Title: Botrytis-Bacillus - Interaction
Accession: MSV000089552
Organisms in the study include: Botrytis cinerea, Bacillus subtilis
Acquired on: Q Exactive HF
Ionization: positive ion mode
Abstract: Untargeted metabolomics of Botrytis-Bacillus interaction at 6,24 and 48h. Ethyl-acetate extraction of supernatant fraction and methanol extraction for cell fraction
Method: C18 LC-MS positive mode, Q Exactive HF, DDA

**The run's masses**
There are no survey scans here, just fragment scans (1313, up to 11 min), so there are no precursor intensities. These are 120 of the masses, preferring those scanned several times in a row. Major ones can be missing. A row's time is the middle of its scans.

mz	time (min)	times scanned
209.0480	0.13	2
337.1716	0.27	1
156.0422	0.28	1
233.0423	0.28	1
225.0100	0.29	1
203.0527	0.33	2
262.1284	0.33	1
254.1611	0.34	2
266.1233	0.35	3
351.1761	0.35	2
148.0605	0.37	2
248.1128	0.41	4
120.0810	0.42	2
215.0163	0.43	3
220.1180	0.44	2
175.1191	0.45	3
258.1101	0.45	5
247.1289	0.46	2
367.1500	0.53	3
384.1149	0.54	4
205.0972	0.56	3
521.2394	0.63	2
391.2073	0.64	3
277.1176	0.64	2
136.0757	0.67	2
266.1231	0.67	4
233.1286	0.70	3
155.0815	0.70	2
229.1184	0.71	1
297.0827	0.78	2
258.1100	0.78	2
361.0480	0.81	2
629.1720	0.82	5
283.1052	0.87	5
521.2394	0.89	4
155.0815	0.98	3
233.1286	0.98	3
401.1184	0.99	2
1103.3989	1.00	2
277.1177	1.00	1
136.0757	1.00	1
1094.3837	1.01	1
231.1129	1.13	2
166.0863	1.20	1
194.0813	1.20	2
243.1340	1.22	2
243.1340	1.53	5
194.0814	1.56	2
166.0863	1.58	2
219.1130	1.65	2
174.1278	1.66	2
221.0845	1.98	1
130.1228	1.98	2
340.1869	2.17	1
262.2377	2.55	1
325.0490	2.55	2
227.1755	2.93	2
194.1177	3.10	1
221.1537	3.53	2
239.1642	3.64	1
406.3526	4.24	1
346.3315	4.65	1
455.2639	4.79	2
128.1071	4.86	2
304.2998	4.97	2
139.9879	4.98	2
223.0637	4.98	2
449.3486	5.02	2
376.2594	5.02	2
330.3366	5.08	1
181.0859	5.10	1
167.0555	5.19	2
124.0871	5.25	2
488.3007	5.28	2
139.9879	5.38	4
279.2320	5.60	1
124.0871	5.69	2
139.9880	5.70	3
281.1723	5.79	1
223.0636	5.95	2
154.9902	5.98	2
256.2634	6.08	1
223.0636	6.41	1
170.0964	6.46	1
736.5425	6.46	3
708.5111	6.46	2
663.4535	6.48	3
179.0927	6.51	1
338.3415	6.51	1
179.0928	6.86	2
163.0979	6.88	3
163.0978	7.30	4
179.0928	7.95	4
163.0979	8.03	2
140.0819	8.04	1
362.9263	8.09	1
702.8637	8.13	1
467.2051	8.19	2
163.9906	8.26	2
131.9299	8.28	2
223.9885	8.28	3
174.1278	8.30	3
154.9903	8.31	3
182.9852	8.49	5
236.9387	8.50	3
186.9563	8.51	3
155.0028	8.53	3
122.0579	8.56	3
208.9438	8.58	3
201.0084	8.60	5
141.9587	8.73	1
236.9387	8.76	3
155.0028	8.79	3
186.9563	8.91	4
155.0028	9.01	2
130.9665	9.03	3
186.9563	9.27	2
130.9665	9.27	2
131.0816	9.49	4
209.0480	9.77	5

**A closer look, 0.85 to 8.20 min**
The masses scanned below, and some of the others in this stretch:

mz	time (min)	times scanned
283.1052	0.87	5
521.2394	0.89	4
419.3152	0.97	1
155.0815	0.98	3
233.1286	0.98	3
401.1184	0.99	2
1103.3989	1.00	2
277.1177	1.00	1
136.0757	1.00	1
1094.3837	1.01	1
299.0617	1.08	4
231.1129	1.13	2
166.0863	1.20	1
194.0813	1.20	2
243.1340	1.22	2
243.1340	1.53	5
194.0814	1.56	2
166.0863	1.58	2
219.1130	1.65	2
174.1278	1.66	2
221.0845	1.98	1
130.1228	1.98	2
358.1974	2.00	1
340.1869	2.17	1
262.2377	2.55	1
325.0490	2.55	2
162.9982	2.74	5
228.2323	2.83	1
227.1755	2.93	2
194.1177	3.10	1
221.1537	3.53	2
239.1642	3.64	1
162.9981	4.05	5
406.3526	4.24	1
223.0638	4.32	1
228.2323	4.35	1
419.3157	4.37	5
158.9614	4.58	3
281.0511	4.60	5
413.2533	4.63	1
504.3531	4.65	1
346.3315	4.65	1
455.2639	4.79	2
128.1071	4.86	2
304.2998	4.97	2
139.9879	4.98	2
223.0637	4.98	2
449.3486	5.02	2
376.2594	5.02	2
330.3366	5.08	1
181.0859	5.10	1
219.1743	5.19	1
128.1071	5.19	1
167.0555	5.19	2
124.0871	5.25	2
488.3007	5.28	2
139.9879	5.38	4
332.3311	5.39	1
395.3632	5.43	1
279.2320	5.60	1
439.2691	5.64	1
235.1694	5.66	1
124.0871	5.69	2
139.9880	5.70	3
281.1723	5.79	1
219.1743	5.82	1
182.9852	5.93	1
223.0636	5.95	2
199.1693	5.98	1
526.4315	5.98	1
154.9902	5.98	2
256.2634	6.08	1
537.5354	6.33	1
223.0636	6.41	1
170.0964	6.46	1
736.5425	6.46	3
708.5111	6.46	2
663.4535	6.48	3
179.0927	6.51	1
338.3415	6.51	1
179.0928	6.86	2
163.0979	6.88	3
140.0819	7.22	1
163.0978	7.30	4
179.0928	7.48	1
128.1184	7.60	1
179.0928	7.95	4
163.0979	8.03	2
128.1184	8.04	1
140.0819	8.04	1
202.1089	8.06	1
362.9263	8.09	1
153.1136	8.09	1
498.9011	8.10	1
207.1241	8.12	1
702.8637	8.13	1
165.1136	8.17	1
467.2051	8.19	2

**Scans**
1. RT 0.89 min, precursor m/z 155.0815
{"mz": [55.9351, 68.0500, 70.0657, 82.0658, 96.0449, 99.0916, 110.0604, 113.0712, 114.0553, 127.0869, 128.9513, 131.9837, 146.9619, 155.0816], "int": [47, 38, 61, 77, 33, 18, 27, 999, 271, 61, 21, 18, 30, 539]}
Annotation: C7H11N2O2+; most likely C7H10N2O2 as [M+H]+. No structure assigned. (p = 0.85).
Peaks:
  m/z 155.0816 C7H11N2O2+ precursor
  m/z 127.0869 C6H11N2O+ (CO lost)
  m/z 114.0553 C5H8NO2+ (C2H3N lost)
  m/z 113.0712 C5H9N2O+ (C2H2O lost)
  m/z 82.0658 C5H8N+ (C2H3NO2 lost)
  m/z 70.0657 C4H8N+ (C3H3NO2 lost)

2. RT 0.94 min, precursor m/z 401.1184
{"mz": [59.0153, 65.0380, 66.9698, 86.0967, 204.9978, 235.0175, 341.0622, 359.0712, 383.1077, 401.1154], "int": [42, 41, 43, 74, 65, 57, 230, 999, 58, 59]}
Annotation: Formula candidates: C21H19FKN4O+ 0.20. Mass differences fit C3H6 to 359.0712. Low-mass fragments fit 86.0967 C5H12N+.

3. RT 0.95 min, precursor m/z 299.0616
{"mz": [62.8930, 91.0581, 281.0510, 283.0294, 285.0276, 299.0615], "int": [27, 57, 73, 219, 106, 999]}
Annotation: Likely metal adduct ion. (p = 0.52)

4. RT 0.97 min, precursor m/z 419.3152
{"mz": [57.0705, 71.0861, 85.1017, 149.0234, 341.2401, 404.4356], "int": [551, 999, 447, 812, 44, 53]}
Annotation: C26H43O4+; most likely C26H42O4 as [M+H]+. No structure assigned. (p = 0.98). Class: Benzene and substituted derivatives.
Peaks:
  m/z 149.0234 C8H5O3+
  m/z 85.1017 C6H13+
  m/z 71.0861 C5H11+
  m/z 57.0705 C4H9+

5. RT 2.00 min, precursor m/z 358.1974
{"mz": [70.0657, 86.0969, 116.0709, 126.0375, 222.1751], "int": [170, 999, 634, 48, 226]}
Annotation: C16H28N3O6+; most likely C16H27N3O6 as [M+H]+. No structure assigned. (p = 0.81).
Peaks:
  m/z 116.0709 C5H10NO2+
  m/z 86.0969 C5H12N+
  m/z 70.0657 C4H8N+
Candidates for C16H27N3O6 [M+H]+, with the chance of each:
  Ile-Glu-Pro, CCC(C)C(N)C(=O)NC(CCC(=O)O)C(=O)N1CCCC1C(=O)O: 33%
  Leu-Glu-Pro, CC(C)CC(N)C(=O)NC(CCC(=O)O)C(=O)N1CCCC1C(=O)O: 16%
  none of these: 51%

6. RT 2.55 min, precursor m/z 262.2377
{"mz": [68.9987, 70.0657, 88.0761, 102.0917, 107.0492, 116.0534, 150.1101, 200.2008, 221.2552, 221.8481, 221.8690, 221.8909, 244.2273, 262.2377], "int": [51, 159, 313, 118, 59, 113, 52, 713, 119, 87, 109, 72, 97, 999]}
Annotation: [M+H]+ of C14H31NO3; best candidate, uncertain: 2-[2-(2-hydroxyethoxy)ethyl-octylamino]ethanol, CCCCCCCCN(CCO)CCOCCO. (p = 0.67).
Peaks:
  m/z 262.2377 C14H32NO3+ precursor
  m/z 244.2273 C14H30NO2+ (H2O lost)
  m/z 200.2008 C12H26NO+ (C2H6O2 lost)
  m/z 102.0917 C5H12NO+
  m/z 88.0761 C4H10NO+
  m/z 70.0657 C4H8N+
Candidates for C14H31NO3 [M+H]+, with the chance of each:
  2-[2-(2-hydroxyethoxy)ethyl-octylamino]ethanol, CCCCCCCCN(CCO)CCOCCO: 67%
  none of these: 33%

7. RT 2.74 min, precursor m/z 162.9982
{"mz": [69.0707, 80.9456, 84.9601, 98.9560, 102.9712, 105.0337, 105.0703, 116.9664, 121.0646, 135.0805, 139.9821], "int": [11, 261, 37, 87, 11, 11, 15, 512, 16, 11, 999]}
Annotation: Likely inorganic or metal-containing ion. (p = 0.80)

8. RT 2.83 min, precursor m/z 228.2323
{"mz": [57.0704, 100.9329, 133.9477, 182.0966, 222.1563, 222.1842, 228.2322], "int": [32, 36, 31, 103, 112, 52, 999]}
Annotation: The ion is C14H30NO+. A better scan would help confirm this.

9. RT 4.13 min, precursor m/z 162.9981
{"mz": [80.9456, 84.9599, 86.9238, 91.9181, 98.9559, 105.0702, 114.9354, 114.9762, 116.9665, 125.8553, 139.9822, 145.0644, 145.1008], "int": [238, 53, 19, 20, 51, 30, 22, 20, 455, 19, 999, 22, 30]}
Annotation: Likely inorganic or metal-containing ion. (p = 0.80)

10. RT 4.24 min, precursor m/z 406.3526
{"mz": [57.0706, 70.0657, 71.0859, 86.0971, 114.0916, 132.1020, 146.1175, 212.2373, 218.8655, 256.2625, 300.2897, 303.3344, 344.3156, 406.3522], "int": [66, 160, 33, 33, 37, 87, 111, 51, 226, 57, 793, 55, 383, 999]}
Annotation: Tentatively CCCCCCCCCCCCN(CCOCCO)CCOCCOCCO or a related isomer (C22H47NO5, [M+H]+). (p = 0.67).
Peaks:
  m/z 406.3522 C22H48NO5+ precursor
  m/z 344.3156 C20H42NO3+ (C2H6O2 lost)
  m/z 300.2897 C18H38NO2+
  m/z 212.2373 C14H30N+
  m/z 146.1175 C7H16NO2+
  m/z 132.1020 C6H14NO2+
  m/z 114.0916 C6H12NO+
  m/z 86.0971 C5H12N+
  m/z 71.0859 C5H11+
  m/z 70.0657 C4H8N+
  m/z 57.0706 C4H9+

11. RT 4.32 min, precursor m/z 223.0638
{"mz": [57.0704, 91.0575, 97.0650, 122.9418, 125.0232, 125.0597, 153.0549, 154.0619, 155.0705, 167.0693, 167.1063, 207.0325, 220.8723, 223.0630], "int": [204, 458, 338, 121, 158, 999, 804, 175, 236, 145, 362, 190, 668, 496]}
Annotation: Low-mass fragments fit 97.0650 C6H9O+, 57.0704 C4H9+.

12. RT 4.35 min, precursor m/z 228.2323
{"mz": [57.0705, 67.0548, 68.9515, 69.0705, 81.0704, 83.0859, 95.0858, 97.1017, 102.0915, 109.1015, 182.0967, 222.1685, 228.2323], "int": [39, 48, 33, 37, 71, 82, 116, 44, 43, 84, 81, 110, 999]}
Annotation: C14H30NO+; most likely C14H29NO as [M+H]+. No structure assigned. (p = 0.78).
Peaks:
  m/z 228.2323 C14H30NO+ precursor
  m/z 109.1015 C8H13+
  m/z 102.0915 C5H12NO+
  m/z 97.1017 C7H13+
  m/z 95.0858 C7H11+
  m/z 83.0859 C6H11+
  m/z 81.0704 C6H9+
  m/z 69.0705 C5H9+
  m/z 67.0548 C5H7+
  m/z 57.0705 C4H9+

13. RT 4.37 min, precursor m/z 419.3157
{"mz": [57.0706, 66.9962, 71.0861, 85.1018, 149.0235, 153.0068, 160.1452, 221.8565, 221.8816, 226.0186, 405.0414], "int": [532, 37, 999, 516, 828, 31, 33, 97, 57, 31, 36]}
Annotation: C26H43O4+; most likely C26H42O4 as [M+H]+. No structure assigned. (p = 0.97). Class: Benzene and substituted derivatives.
Peaks:
  m/z 149.0235 C8H5O3+
  m/z 85.1018 C6H13+
  m/z 71.0861 C5H11+
  m/z 57.0706 C4H9+

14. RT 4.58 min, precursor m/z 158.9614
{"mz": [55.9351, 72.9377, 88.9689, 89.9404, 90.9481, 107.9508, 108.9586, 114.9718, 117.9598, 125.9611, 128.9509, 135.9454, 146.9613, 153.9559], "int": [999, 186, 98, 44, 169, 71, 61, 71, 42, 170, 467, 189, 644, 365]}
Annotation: Likely salt cluster ion. (p = 0.80)

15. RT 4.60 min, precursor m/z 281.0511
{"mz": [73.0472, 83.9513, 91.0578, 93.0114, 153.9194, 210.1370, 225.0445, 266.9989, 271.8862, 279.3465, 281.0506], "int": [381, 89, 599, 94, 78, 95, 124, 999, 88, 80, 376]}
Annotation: Likely siloxane background ion. (p = 0.95)

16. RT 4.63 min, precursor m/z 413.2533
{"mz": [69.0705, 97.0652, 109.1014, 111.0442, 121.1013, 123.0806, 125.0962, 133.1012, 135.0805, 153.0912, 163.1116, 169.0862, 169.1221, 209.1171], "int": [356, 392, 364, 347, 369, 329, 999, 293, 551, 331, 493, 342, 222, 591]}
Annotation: C22H37O7+; most likely C22H36O7 as [M+H]+. No structure assigned. (p = 0.84).
Peaks:
  m/z 209.1171 C12H17O3+
  m/z 169.1221 C10H17O2+
  m/z 169.0862 C9H13O3+
  m/z 163.1116 C11H15O+
  m/z 153.0912 C9H13O2+
  m/z 135.0805 C9H11O+
  m/z 133.1012 C10H13+
  m/z 125.0962 C8H13O+
  m/z 123.0806 C8H11O+
  m/z 121.1013 C9H13+
  m/z 111.0442 C6H7O2+
  m/z 109.1014 C8H13+
  m/z 97.0652 C6H9O+
  m/z 69.0705 C5H9+

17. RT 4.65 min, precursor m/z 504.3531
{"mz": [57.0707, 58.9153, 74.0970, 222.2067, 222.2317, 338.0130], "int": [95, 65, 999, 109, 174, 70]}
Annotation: Formula candidates: C26H50NO8+ 0.15. Low-mass fragments fit 74.0970 C4H12N+.

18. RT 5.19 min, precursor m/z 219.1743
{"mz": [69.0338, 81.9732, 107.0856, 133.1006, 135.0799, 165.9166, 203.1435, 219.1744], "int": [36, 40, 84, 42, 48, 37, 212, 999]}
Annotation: The ion is C15H23O+. (p = 0.97).
Peaks:
  m/z 219.1744 C15H23O+ precursor
  m/z 203.1435 C14H19O+ (CH4 lost)
  m/z 135.0799 C9H11O+ (C6H12 lost)
  m/z 133.1006 C10H13+ (C5H10O lost)
  m/z 107.0856 C8H11+
  m/z 69.0338 C4H5O+
Candidates for C15H22O [M+H]+, with the chance of each:
  Mustakone, CC1=CC(=O)C2C3C(C(C)C)CCC2(C)C13: 11%
  CC1(C)CCC=C2C(=O)CC3C(C21)C3(C)C: 4%
  none of these: 85%

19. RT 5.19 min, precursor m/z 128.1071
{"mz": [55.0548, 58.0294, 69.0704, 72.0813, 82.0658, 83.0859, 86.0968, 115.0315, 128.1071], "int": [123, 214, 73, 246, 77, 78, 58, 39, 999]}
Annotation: The ion is C7H14NO+. (p = 0.97).
Peaks:
  m/z 128.1071 C7H14NO+ precursor
  m/z 86.0968 C5H12N+ (C2H2O lost)
  m/z 83.0859 C6H11+ (CH3NO lost)
  m/z 82.0658 C5H8N+ (C2H6O lost)
  m/z 72.0813 C4H10N+ (C3H4O lost)
  m/z 69.0704 C5H9+ (C2H5NO lost)
  m/z 58.0294 C2H4NO+ (C5H10 lost)
  m/z 55.0548 C4H7+ (C3H7NO lost)

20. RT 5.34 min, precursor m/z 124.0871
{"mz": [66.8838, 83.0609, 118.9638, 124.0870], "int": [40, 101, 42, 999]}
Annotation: The ion is C6H10N3+. (p = 0.91).
Peaks:
  m/z 124.0870 C6H10N3+ precursor
  m/z 83.0609 C4H7N2+ (C2H3N lost)

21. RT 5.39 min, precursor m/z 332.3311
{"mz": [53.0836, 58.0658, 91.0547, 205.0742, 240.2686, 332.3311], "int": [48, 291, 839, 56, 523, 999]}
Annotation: Benzyl-dimethyl-tetradecylammonium, CCCCCCCCCCCCCC[N+](C)(C)Cc1ccccc1 or a close isomer (C23H42N, [M]+). (p = 0.96). Class: Benzene and substituted derivatives.
Peaks:
  m/z 332.3311 C23H42N+ precursor
  m/z 240.2686 C16H34N+ (C7H8 lost)
  m/z 91.0547 C7H7+
  m/z 58.0658 C3H8N+

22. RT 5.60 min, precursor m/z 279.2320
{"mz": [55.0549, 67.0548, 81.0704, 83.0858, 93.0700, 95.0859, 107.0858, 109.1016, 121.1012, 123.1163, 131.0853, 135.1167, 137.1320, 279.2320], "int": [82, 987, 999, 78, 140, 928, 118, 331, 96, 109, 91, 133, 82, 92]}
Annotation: The ion is C18H31O2+. (p = 1.00). Class: Fatty Acyls.
Peaks:
  m/z 279.2320 C18H31O2+ precursor
  m/z 137.1320 C10H17+
  m/z 135.1167 C10H15+
  m/z 131.0853 C10H11+
  m/z 123.1163 C9H15+
  m/z 121.1012 C9H13+
  m/z 109.1016 C8H13+
  m/z 107.0858 C8H11+
  m/z 95.0859 C7H11+
  m/z 93.0700 C7H9+
  m/z 83.0858 C6H11+
  m/z 81.0704 C6H9+
  m/z 67.0548 C5H7+
  m/z 55.0549 C4H7+

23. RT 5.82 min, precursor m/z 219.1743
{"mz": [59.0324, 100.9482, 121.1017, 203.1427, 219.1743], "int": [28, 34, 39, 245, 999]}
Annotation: The ion is C15H23O+. (p = 0.98).
Peaks:
  m/z 219.1743 C15H23O+ precursor
  m/z 203.1427 C14H19O+ (CH4 lost)
  m/z 121.1017 C9H13+ (C6H10O lost)
Candidates for C15H22O [M+H]+, with the chance of each:
  2,2,3,4,5,6,7-heptamethyl-4H-1-benzofuran, CC1=C2OC(C)(C)C(C)=C2C(C)C(C)=C1C: 7%
  2-[1-methyl-2,4-bis(prop-1-en-2-yl)cyclohexyl]ethenone, C=C(C)C1CCC(C)(C=C=O)C(C(=C)C)C1: 6%
  C=C(C)C1(CCC=C=O)CCC(C)=CC1C: 4%
  Turmerone, CC(C)=CC(=O)CC(C)C1=CCC(C)=CC1: 3%
  none of these: 80%

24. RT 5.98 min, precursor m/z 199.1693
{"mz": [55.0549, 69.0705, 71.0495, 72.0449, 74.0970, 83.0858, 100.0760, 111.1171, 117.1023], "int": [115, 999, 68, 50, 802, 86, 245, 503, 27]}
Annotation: C12H23O2+; most likely C12H22O2 as [M+H]+. No structure assigned. (p = 0.97).
Peaks:
  m/z 111.1171 C8H15+ (C4H8O2 lost)
  m/z 83.0858 C6H11+
  m/z 71.0495 C4H7O+
  m/z 69.0705 C5H9+
  m/z 55.0549 C4H7+

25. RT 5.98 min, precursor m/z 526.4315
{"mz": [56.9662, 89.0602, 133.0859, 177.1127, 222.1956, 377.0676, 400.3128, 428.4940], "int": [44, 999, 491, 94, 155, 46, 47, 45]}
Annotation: C27H60NO8+; most likely C27H56O8 as [M+NH4]+. No structure assigned. (p = 0.94). Class: Organooxygen compounds.
Candidates for C27H56O8 [M+NH4]+, with the chance of each:
  CCCCCCCCCCCCCOCCOCCOCCOCCOCCOCCOCCO: 19%
  CCCCCCCCCCCC(C)OCCOCCOCCOCCOCCOCCOCCO (in silico): 10%
  none of these: 71%

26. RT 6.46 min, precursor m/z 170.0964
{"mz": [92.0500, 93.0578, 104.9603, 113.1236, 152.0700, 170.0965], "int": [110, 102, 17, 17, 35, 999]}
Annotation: The ion is C12H12N+. (p = 1.00).
Peaks:
  m/z 170.0965 C12H12N+ precursor
  m/z 93.0578 C6H7N+•
  m/z 92.0500 C6H6N+ (C6H6 lost)

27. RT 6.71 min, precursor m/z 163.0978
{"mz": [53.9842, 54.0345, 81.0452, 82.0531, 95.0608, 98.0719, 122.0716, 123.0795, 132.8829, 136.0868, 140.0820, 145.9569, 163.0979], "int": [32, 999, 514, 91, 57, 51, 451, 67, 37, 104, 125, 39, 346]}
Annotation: The ion is C8H11N4+. (p = 1.00).
Peaks:
  m/z 163.0979 C8H11N4+ precursor
  m/z 136.0868 C7H10N3+ (HCN lost)
  m/z 122.0716 C6H8N3+ (C2H3N lost)
  m/z 98.0719 C4H8N3+ (C4H3N lost)
  m/z 95.0608 C5H7N2+ (C3H4N2 lost)
  m/z 81.0452 C4H5N2+ (C4H6N2 lost)
  m/z 54.0345 C3H4N+

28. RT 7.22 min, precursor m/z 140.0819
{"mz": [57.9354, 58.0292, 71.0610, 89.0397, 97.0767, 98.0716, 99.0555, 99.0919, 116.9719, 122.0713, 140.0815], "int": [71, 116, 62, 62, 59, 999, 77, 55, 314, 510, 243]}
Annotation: C6H10N3O+; most likely C6H9N3O as [M+H]+. No structure assigned. (p = 0.96).
Peaks:
  m/z 140.0815 C6H10N3O+ precursor
  m/z 122.0713 C6H8N3+ (H2O lost)
  m/z 99.0555 C4H7N2O+ (C2H3N lost)
  m/z 98.0716 C4H8N3+ (C2H2O lost)
  m/z 97.0767 C5H9N2+ (HNCO lost)
  m/z 71.0610 C3H7N2+ (C3H3NO lost)
  m/z 58.0292 C2H4NO+ (C4H6N2 lost)
Candidates for C6H9N3O [M+H]+, with the chance of each:
  N-(1-methylpyrazol-4-yl)acetamide, CC(=O)Nc1cnn(C)c1: 7%
  N-(2-methyl-1H-imidazol-5-yl)acetamide, CC(=O)Nc1cnc(C)[nH]1: 6%
  none of these: 87%

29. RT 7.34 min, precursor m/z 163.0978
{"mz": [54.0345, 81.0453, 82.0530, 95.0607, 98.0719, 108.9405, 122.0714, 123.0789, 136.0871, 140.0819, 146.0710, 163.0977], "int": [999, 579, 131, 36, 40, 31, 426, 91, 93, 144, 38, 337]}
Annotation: The ion is C8H11N4+. (p = 1.00).
Peaks:
  m/z 163.0977 C8H11N4+ precursor
  m/z 136.0871 C7H10N3+ (HCN lost)
  m/z 122.0714 C6H8N3+ (C2H3N lost)
  m/z 81.0453 C4H5N2+ (C4H6N2 lost)
  m/z 54.0345 C3H4N+

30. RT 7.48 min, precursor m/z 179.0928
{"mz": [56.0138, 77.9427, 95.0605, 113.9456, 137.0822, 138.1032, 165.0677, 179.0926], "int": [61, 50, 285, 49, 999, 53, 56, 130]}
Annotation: The ion is C8H11N4O+. (p = 0.98).
Peaks:
  m/z 179.0926 C8H11N4O+ precursor
  m/z 137.0822 C6H9N4+ (C2H2O lost)
  m/z 95.0605 C5H7N2+ (C3H4N2O lost)
  m/z 56.0138 C2H2NO+
Candidates for C8H10N4O [M+H]+, with the chance of each:
  5-methyl-3-[(5-methylpyrazol-1-yl)methyl]-1,2,4-oxadiazole, Cc1nc(Cn2nccc2C)no1: 5%
  5-methyl-3-[(4-methylpyrazol-1-yl)methyl]-1,2,4-oxadiazole, Cc1cnn(Cc2noc(C)n2)c1: 5%
  none of these: 90%

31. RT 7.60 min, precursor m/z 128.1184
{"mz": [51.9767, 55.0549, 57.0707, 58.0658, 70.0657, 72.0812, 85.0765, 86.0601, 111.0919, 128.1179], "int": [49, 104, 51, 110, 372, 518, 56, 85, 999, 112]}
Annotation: C6H14N3+; most likely C6H13N3 as [M+H]+. No structure assigned. (p = 0.94).
Peaks:
  m/z 128.1179 C6H14N3+ precursor
  m/z 111.0919 C6H11N2+ (NH3 lost)
  m/z 85.0765 C4H9N2+ (C2H5N lost)
  m/z 72.0812 C4H10N+ (C2H4N2 lost)
  m/z 70.0657 C4H8N+ (C2H6N2 lost)
  m/z 58.0658 C3H8N+ (C3H6N2 lost)
  m/z 57.0707 C4H9+ (C2H5N3 lost)
  m/z 55.0549 C4H7+ (C2H7N3 lost)

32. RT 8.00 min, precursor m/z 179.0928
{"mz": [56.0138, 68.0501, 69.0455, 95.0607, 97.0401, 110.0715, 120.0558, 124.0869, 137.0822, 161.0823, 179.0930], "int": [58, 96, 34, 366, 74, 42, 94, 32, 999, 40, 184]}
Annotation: The ion is C8H11N4O+. (p = 1.00).
Peaks:
  m/z 179.0930 C8H11N4O+ precursor
  m/z 137.0822 C6H9N4+ (C2H2O lost)
  m/z 120.0558 C6H6N3+ (C2H5NO lost)
  m/z 110.0715 C5H8N3+ (C3H3NO lost)
  m/z 97.0401 C4H5N2O+ (C4H6N2 lost)
  m/z 95.0607 C5H7N2+ (C3H4N2O lost)
  m/z 68.0501 C4H6N+
  m/z 56.0138 C2H2NO+

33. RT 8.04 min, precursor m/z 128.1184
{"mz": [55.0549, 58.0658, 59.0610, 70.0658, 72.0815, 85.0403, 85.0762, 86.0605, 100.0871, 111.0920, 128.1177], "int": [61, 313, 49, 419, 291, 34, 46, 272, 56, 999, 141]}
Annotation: C6H14N3+; most likely C6H13N3 as [M+H]+. No structure assigned. (p = 0.94).
Peaks:
  m/z 128.1177 C6H14N3+ precursor
  m/z 111.0920 C6H11N2+ (NH3 lost)
  m/z 100.0871 C4H10N3+ (C2H4 lost)
  m/z 85.0762 C4H9N2+ (C2H5N lost)
  m/z 72.0815 C4H10N+ (C2H4N2 lost)
  m/z 70.0658 C4H8N+ (C2H6N2 lost)
  m/z 59.0610 C2H7N2+ (C4H7N lost)
  m/z 58.0658 C3H8N+ (C3H6N2 lost)
  m/z 55.0549 C4H7+ (C2H7N3 lost)

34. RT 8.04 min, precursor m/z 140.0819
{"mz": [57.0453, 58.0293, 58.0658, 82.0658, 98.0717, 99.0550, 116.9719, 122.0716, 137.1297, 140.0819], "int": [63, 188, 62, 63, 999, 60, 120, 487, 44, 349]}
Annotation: The ion is C6H10N3O+. (p = 1.00).
Peaks:
  m/z 140.0819 C6H10N3O+ precursor
  m/z 122.0716 C6H8N3+ (H2O lost)
  m/z 99.0550 C4H7N2O+ (C2H3N lost)
  m/z 98.0717 C4H8N3+ (C2H2O lost)
  m/z 82.0658 C5H8N+ (CH2N2O lost)
  m/z 58.0658 C3H8N+ (C3H2N2O lost)
  m/z 58.0293 C2H4NO+ (C4H6N2 lost)
  m/z 57.0453 C2H5N2+ (C4H5NO lost)

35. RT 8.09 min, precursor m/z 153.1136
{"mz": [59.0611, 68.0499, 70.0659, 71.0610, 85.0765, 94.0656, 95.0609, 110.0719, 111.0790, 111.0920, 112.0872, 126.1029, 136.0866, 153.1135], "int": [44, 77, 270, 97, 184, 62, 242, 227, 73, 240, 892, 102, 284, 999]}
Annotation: The ion is C7H13N4+. (p = 1.00).
Peaks:
  m/z 153.1135 C7H13N4+ precursor
  m/z 136.0866 C7H10N3+ (NH3 lost)
  m/z 126.1029 C6H12N3+ (HCN lost)
  m/z 112.0872 C5H10N3+ (C2H3N lost)
  m/z 111.0920 C6H11N2+ (CH2N2 lost)
  m/z 110.0719 C5H8N3+ (C2H5N lost)
  m/z 95.0609 C5H7N2+ (C2H6N2 lost)
  m/z 94.0656 C6H8N+ (CH5N3 lost)
  m/z 85.0765 C4H9N2+ (C3H4N2 lost)
  m/z 71.0610 C3H7N2+ (C4H6N2 lost)
  m/z 70.0659 C4H8N+ (C3H5N3 lost)
  m/z 68.0499 C4H6N+ (C3H7N3 lost)
  m/z 59.0611 C2H7N2+ (C5H6N2 lost)

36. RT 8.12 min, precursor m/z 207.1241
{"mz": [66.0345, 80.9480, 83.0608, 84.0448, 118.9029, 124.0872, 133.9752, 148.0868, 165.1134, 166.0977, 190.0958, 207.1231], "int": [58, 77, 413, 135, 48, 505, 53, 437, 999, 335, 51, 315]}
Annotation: The ion is C10H15N4O+. (p = 1.00).
Peaks:
  m/z 207.1231 C10H15N4O+ precursor
  m/z 166.0977 C8H12N3O+ (C2H3N lost)
  m/z 165.1134 C8H13N4+ (C2H2O lost)
  m/z 148.0868 C8H10N3+ (C2H5NO lost)
  m/z 124.0872 C6H10N3+ (C4H5NO lost)
  m/z 84.0448 C4H6NO+
  m/z 83.0608 C4H7N2+
  m/z 66.0345 C4H4N+

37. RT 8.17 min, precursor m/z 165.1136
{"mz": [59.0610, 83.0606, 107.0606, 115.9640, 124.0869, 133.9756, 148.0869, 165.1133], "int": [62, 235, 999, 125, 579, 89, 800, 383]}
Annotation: The ion is C8H13N4+. (p = 1.00).
Peaks:
  m/z 165.1133 C8H13N4+ precursor
  m/z 148.0869 C8H10N3+ (NH3 lost)
  m/z 124.0869 C6H10N3+ (C2H3N lost)
  m/z 107.0606 C6H7N2+ (C2H6N2 lost)
  m/z 83.0606 C4H7N2+ (C4H6N2 lost)
  m/z 59.0610 C2H7N2+

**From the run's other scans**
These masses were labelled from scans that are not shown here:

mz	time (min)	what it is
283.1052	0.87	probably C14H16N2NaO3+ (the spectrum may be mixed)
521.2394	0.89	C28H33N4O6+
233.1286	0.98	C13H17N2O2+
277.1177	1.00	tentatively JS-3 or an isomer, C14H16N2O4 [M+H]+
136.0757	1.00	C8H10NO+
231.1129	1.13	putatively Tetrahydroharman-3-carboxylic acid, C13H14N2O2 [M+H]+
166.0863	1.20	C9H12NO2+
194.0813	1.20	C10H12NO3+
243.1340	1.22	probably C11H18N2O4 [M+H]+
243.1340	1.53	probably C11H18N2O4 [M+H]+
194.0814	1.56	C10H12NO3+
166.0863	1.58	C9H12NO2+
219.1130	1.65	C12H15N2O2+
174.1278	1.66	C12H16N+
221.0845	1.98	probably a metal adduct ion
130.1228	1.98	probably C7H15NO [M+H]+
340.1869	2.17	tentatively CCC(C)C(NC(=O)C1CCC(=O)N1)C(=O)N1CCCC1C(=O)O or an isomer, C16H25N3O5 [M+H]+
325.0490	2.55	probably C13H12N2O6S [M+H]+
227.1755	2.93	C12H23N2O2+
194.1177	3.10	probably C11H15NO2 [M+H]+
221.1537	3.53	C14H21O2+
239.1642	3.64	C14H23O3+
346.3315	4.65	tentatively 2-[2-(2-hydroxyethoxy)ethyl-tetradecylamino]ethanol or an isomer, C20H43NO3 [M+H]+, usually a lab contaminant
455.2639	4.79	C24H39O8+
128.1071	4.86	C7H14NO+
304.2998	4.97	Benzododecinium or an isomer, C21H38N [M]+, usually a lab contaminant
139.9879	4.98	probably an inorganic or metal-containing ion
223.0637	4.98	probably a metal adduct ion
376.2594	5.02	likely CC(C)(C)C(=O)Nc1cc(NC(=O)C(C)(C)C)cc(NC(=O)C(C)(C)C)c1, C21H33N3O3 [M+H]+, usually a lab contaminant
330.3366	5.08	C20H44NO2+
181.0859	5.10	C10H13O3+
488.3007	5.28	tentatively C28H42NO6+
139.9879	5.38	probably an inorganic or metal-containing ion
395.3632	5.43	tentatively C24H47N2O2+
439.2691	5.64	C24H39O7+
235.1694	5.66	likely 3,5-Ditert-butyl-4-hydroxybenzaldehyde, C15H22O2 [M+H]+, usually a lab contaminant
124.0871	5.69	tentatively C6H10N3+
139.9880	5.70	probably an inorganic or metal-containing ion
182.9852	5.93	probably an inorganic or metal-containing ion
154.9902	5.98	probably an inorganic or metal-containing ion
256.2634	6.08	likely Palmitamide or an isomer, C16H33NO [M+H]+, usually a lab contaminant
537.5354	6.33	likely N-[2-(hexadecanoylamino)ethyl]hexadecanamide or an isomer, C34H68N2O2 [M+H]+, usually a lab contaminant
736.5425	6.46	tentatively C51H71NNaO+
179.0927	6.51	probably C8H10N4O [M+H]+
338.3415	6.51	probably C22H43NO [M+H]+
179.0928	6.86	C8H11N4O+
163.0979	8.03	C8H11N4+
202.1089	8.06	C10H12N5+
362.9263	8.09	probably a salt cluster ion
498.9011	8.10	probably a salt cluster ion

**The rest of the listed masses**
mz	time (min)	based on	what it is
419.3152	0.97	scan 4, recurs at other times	probably C26H42O4 [M+H]+ (perhaps background, or a peak's tail)
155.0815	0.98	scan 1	probably C7H10N2O2 [M+H]+
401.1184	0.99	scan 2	unassigned
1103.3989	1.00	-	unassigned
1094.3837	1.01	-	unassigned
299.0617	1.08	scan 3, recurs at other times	probably a metal adduct ion (perhaps background, or a peak's tail)
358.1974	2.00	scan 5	probably C16H27N3O6 [M+H]+
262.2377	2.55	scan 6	tentatively 2-[2-(2-hydroxyethoxy)ethyl-octylamino]ethanol, C14H31NO3 [M+H]+, usually a lab contaminant
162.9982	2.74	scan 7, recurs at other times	probably an inorganic or metal-containing ion (perhaps background, or a peak's tail)
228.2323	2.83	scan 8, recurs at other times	probably C14H30NO+ (perhaps background, or a peak's tail)
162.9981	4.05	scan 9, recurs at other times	probably an inorganic or metal-containing ion (perhaps background, or a peak's tail)
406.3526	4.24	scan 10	tentatively CCCCCCCCCCCCN(CCOCCO)CCOCCOCCO or an isomer, C22H47NO5 [M+H]+, usually a lab contaminant
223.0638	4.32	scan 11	unassigned
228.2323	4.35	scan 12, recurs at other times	probably C14H29NO [M+H]+ (perhaps background, or a peak's tail)
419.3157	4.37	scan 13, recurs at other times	probably C26H42O4 [M+H]+ (perhaps background, or a peak's tail)
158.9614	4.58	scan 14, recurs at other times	probably a salt cluster ion (perhaps background, or a peak's tail)
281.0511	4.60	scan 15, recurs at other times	probably a siloxane background ion (perhaps background, or a peak's tail)
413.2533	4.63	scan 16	probably C22H36O7 [M+H]+
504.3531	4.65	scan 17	unassigned
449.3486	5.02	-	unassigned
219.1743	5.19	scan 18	C15H23O+
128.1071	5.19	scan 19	C7H14NO+
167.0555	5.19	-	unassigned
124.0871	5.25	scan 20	C6H10N3+
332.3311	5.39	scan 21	Benzyl-dimethyl-tetradecylammonium or an isomer, C23H42N [M]+, usually a lab contaminant
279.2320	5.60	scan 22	C18H31O2+
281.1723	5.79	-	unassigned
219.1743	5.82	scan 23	C15H23O+
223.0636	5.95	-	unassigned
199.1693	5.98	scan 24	probably C12H22O2 [M+H]+
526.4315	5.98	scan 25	probably C27H56O8 [M+NH4]+
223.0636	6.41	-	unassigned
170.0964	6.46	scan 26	C12H12N+
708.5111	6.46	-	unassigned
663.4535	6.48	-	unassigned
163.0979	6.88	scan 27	C8H11N4+
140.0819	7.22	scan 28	probably C6H9N3O [M+H]+
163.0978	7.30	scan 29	C8H11N4+
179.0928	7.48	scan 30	C8H11N4O+
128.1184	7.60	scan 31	probably C6H13N3 [M+H]+
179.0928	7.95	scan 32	C8H11N4O+
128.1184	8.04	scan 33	probably C6H13N3 [M+H]+
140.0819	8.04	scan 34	C6H10N3O+
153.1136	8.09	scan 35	C7H13N4+
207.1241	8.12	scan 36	C10H15N4O+
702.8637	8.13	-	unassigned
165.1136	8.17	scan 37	C8H13N4+
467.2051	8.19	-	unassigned